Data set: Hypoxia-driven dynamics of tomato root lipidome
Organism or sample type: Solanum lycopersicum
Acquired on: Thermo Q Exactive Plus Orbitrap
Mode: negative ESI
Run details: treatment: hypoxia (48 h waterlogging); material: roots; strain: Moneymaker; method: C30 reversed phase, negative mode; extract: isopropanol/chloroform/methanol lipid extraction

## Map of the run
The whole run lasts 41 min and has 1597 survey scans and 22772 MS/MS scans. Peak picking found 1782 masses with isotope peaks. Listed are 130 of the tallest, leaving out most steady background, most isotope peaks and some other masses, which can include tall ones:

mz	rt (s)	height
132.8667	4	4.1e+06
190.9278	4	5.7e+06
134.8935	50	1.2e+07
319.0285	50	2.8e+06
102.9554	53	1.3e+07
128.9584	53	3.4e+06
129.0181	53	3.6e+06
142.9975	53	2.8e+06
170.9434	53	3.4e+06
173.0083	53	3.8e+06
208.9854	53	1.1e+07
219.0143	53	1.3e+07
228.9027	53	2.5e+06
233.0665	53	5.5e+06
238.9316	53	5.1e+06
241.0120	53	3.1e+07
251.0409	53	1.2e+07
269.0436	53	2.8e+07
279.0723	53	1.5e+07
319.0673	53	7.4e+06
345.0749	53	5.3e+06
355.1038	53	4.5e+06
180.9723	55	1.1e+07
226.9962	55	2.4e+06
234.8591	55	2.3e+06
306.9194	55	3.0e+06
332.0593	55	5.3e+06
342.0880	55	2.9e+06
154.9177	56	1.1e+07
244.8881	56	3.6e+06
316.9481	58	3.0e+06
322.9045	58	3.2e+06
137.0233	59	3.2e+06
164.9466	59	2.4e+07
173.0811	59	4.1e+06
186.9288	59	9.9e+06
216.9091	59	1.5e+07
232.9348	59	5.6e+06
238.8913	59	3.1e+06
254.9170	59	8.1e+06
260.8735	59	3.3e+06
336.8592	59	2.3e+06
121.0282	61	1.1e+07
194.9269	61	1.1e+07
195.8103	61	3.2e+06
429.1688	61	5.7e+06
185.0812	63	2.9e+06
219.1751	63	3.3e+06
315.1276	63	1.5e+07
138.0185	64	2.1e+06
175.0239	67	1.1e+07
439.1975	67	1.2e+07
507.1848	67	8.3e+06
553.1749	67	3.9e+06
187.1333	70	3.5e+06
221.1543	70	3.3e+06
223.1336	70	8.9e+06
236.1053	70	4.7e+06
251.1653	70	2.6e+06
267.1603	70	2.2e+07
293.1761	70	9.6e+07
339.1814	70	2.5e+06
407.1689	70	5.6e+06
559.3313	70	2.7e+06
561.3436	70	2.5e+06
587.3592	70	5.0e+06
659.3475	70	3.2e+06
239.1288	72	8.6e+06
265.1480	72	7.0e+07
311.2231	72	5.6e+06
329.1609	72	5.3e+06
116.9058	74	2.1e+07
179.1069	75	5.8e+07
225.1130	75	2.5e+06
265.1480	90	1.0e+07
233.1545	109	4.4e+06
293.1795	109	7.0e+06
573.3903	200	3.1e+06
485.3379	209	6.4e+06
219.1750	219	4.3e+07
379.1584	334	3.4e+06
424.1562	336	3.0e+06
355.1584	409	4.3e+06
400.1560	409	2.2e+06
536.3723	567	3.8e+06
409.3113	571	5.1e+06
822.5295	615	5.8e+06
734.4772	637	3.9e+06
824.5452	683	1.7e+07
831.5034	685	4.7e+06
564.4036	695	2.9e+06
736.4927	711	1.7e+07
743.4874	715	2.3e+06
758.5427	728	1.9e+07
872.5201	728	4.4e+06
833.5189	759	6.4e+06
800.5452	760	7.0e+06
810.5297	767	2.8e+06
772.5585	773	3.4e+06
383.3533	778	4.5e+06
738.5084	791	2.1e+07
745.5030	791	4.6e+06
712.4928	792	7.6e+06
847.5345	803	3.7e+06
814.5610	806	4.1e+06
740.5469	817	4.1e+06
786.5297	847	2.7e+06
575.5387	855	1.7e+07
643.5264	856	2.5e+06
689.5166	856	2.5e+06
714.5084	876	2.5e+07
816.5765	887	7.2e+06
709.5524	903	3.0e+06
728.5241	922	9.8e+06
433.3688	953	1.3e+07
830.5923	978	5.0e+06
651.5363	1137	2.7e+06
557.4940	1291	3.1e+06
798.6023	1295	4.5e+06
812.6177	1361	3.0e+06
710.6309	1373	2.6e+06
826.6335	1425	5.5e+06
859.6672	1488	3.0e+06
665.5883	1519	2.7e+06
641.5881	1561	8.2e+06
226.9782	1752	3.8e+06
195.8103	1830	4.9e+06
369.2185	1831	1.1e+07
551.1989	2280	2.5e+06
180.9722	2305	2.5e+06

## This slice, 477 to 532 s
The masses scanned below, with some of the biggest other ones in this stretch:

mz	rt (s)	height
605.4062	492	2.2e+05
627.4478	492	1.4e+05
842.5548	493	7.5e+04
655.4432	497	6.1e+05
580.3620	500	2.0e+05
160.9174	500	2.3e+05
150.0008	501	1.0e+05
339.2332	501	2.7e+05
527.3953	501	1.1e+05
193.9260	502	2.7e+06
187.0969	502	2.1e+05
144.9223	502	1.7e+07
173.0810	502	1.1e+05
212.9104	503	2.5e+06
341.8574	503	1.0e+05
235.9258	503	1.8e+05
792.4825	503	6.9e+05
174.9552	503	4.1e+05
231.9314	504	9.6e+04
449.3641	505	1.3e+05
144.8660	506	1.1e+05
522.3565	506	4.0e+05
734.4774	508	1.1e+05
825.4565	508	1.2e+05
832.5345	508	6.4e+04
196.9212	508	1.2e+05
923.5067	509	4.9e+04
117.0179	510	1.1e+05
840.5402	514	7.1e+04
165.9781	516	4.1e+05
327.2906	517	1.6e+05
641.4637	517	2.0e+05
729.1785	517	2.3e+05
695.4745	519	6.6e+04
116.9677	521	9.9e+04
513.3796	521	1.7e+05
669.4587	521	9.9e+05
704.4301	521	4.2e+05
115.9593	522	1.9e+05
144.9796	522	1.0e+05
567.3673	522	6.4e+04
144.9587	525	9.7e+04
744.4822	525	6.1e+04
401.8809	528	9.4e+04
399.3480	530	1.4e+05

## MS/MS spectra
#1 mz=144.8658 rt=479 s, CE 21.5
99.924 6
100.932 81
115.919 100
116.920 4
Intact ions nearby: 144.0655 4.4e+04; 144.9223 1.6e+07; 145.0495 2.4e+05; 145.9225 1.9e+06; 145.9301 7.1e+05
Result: Likely inorganic or metal-containing ion. (p = 0.80) The spectrum may be mixed.

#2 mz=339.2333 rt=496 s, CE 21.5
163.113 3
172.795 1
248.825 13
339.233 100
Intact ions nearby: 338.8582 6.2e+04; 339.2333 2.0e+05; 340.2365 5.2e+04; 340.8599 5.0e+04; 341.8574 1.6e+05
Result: Best ion formula, uncertain: C23H31O2-.

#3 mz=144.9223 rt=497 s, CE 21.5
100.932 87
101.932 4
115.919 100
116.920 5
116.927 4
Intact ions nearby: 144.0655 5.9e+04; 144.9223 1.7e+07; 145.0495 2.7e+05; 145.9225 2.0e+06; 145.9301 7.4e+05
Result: Likely inorganic or metal-containing ion. (p = 0.80)

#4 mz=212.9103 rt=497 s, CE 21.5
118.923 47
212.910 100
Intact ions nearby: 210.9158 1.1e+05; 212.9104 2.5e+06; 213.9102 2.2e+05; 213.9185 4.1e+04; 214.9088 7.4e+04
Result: Likely inorganic or metal-containing ion. (p = 0.80)

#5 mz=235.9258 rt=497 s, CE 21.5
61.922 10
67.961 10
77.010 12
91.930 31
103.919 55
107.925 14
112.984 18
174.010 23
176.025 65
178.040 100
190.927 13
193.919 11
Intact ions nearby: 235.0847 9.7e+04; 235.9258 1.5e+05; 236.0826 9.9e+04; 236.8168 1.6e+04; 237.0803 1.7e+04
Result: Likely inorganic or metal-containing ion. A better scan would help confirm this. (p = 0.78)

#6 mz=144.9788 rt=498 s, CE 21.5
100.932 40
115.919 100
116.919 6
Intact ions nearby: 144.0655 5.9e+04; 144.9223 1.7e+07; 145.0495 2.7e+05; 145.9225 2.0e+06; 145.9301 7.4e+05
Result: Likely inorganic or metal-containing ion. (p = 0.80) The spectrum may be mixed.

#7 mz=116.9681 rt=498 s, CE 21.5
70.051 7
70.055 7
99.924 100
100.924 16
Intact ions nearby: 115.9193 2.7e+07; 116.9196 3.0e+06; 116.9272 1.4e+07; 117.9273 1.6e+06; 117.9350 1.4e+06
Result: Likely inorganic or metal-containing ion. A better scan would help confirm this. (p = 0.78) The spectrum may be mixed.

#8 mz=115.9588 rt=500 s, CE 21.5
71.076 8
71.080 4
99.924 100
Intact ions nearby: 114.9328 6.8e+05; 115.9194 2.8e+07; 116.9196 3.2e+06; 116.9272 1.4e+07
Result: Likely inorganic or metal-containing ion. (p = 0.80) The spectrum may be mixed.

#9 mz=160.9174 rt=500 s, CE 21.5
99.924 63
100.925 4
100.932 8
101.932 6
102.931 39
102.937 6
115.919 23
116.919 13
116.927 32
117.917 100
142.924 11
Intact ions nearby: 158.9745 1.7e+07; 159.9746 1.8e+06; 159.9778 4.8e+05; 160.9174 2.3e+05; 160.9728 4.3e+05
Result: Likely inorganic or metal-containing ion. (p = 0.80) The spectrum may be mixed.

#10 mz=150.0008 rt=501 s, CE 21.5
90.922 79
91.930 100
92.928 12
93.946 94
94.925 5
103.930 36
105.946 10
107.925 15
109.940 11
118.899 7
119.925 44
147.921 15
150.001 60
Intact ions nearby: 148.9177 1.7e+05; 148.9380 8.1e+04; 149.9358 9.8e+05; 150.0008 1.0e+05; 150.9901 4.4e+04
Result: Likely inorganic or metal-containing ion. (p = 0.80) The spectrum may be mixed.

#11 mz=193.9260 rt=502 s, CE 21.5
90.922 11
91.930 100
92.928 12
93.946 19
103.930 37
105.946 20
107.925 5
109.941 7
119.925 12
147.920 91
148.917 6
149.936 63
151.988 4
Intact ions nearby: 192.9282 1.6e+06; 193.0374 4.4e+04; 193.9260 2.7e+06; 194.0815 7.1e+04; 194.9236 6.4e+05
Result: Likely inorganic or metal-containing ion. (p = 0.80)

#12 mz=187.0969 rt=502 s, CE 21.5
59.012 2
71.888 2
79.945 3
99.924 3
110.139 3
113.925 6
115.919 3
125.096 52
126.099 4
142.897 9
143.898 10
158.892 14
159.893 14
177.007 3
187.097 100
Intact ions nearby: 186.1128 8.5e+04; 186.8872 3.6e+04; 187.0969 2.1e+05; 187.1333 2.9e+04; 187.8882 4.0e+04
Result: Likely inorganic or metal-containing ion. A better scan would help confirm this. (p = 0.78)

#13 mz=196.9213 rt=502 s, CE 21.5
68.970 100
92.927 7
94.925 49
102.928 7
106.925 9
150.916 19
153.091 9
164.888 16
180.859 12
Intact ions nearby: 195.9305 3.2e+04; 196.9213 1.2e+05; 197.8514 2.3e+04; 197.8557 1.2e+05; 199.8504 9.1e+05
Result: Likely inorganic or metal-containing ion. A better scan would help confirm this. (p = 0.78)

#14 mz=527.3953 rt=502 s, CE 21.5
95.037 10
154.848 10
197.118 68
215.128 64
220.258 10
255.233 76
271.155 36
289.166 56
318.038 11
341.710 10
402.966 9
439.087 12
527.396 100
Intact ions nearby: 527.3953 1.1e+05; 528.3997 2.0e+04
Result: The ion is C30H55O7-. (p = 1.00). Likely class: Glycerolipids.
Annotated peaks: 197.118 C11H17O3-; 215.128 C11H19O4-; 255.233 C16H31O2-; 271.155 C14H23O5-; 289.166 C14H25O6-; 527.396 precursor

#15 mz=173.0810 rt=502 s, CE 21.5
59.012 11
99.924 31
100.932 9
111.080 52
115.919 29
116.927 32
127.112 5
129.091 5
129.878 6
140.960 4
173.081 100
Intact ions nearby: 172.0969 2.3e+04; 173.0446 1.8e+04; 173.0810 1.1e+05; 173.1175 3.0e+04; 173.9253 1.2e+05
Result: Likely inorganic or metal-containing ion. A better scan would help confirm this. (p = 0.78)

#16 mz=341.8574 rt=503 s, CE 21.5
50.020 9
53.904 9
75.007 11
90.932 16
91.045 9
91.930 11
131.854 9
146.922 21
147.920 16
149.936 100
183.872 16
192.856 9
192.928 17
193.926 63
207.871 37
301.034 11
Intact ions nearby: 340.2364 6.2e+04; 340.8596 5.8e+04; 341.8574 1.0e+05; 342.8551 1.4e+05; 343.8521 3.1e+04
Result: Likely inorganic or metal-containing ion. (p = 0.80)

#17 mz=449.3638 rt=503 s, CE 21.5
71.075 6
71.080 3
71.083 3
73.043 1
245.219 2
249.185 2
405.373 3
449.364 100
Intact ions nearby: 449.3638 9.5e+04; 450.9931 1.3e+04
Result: The ion is C28H49O4-. A better scan would help confirm this.

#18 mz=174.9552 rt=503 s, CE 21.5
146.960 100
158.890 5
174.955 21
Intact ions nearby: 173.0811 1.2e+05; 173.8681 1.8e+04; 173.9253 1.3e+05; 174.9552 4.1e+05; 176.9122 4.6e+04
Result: Likely inorganic or metal-containing ion. (p = 0.80)

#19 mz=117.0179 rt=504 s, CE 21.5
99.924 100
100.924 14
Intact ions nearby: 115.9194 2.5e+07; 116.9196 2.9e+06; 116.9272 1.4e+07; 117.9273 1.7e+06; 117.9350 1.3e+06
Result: Likely inorganic or metal-containing ion. A better scan would help confirm this. (p = 0.78) The spectrum may be mixed.

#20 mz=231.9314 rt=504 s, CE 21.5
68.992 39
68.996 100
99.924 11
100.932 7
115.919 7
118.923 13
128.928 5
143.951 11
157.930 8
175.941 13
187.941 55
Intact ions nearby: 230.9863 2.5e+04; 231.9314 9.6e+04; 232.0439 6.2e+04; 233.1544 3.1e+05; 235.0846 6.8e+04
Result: Likely inorganic or metal-containing ion. (p = 0.80)

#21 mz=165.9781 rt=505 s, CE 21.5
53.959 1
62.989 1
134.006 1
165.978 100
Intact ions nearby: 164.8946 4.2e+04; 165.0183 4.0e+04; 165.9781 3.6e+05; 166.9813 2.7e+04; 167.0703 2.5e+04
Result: Likely inorganic or metal-containing ion. A better scan would help confirm this. (p = 0.78)

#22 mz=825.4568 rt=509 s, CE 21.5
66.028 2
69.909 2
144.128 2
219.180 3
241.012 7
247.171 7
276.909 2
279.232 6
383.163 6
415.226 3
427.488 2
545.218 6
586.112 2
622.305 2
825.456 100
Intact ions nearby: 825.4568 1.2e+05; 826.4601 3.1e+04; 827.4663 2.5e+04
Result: [M-H]- of PI 16:4_18:2, C43H71O13P (rule-based lipid annotation).
Annotated peaks: 241.012 C6H10O8P-; 247.171 C16H23O2-; 279.232 C18H31O2-; 383.163 C19H28O6P-; 415.226 C21H36O6P-; 825.456 precursor

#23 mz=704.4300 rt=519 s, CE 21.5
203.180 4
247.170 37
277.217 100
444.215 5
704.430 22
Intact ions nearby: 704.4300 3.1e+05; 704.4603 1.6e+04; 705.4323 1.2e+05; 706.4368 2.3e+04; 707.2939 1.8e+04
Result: Level 3: PE 16:4_18:3 | C39H64NO8P | [M-H]-.
Annotated peaks: 203.180 C15H23-; 247.170 C16H23O2-; 277.217 C18H29O2-; 444.215 C21H35NO7P-; 704.430 precursor

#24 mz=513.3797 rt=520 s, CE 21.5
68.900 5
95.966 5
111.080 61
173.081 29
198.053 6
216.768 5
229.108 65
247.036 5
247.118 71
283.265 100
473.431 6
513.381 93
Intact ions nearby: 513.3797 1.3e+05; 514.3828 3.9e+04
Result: The ion is C29H53O7-. (p = 0.97). Likely class: Glycerolipids.
Annotated peaks: 173.081 C8H13O4-; 229.108 C11H17O5-; 247.118 C11H19O6-; 283.265 C18H35O2-; 513.381 precursor

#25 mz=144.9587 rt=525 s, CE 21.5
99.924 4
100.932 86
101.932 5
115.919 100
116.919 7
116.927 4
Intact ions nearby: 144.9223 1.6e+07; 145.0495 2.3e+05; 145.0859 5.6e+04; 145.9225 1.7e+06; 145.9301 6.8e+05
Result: Likely inorganic or metal-containing ion. (p = 0.80) The spectrum may be mixed.

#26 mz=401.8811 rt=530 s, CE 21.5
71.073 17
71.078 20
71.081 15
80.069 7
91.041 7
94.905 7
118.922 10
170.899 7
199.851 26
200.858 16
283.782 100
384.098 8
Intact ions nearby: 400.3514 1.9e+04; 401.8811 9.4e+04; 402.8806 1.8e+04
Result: Likely inorganic or metal-containing ion. (p = 0.80)

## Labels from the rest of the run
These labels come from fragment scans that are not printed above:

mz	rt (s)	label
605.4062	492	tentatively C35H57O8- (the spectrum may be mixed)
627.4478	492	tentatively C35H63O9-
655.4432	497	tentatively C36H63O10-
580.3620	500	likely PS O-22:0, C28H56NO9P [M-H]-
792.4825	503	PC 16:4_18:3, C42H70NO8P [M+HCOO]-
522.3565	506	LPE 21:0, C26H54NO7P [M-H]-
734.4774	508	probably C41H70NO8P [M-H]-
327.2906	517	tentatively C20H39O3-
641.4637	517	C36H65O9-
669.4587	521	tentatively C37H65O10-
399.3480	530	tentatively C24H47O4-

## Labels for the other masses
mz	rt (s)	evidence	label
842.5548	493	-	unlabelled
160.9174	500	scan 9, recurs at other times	probably an inorganic or metal-containing ion (perhaps background, or a peak's tail)
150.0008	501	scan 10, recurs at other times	probably an inorganic or metal-containing ion (perhaps background, or a peak's tail)
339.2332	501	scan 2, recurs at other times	tentatively C23H31O2- (perhaps background, or a peak's tail)
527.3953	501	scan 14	C30H55O7-
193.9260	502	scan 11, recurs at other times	probably an inorganic or metal-containing ion (perhaps background, or a peak's tail)
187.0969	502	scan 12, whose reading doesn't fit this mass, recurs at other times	unlabelled (perhaps background, or a peak's tail)
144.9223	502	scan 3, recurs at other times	probably an inorganic or metal-containing ion (perhaps background, or a peak's tail)
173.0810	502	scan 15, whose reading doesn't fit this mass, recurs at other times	unlabelled (perhaps background, or a peak's tail)
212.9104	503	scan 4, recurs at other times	probably an inorganic or metal-containing ion (perhaps background, or a peak's tail)
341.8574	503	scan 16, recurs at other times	probably an inorganic or metal-containing ion (perhaps background, or a peak's tail)
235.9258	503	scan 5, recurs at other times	probably an inorganic or metal-containing ion (perhaps background, or a peak's tail)
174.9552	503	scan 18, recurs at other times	probably an inorganic or metal-containing ion (perhaps background, or a peak's tail)
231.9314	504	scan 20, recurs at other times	probably an inorganic or metal-containing ion (perhaps background, or a peak's tail)
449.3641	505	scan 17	probably C28H49O4-
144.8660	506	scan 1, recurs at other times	probably an inorganic or metal-containing ion (perhaps background, or a peak's tail)
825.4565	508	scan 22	PI 16:4_18:2, C43H71O13P [M-H]-
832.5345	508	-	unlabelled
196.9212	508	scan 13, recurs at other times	probably an inorganic or metal-containing ion (perhaps background, or a peak's tail)
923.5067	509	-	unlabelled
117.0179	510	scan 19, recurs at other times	probably an inorganic or metal-containing ion (perhaps background, or a peak's tail)
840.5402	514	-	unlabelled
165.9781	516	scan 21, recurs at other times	probably an inorganic or metal-containing ion (perhaps background, or a peak's tail)
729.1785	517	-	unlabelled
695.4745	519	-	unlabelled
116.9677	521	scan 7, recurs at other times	probably an inorganic or metal-containing ion (perhaps background, or a peak's tail)
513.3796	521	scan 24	C29H53O7-
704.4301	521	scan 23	PE 16:4_18:3, C39H64NO8P [M-H]-
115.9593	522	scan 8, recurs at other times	probably an inorganic or metal-containing ion (perhaps background, or a peak's tail)
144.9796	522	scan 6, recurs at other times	probably an inorganic or metal-containing ion (perhaps background, or a peak's tail)
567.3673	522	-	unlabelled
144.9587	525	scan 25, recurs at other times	probably an inorganic or metal-containing ion (perhaps background, or a peak's tail)
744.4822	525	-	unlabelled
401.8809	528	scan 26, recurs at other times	probably an inorganic or metal-containing ion (perhaps background, or a peak's tail)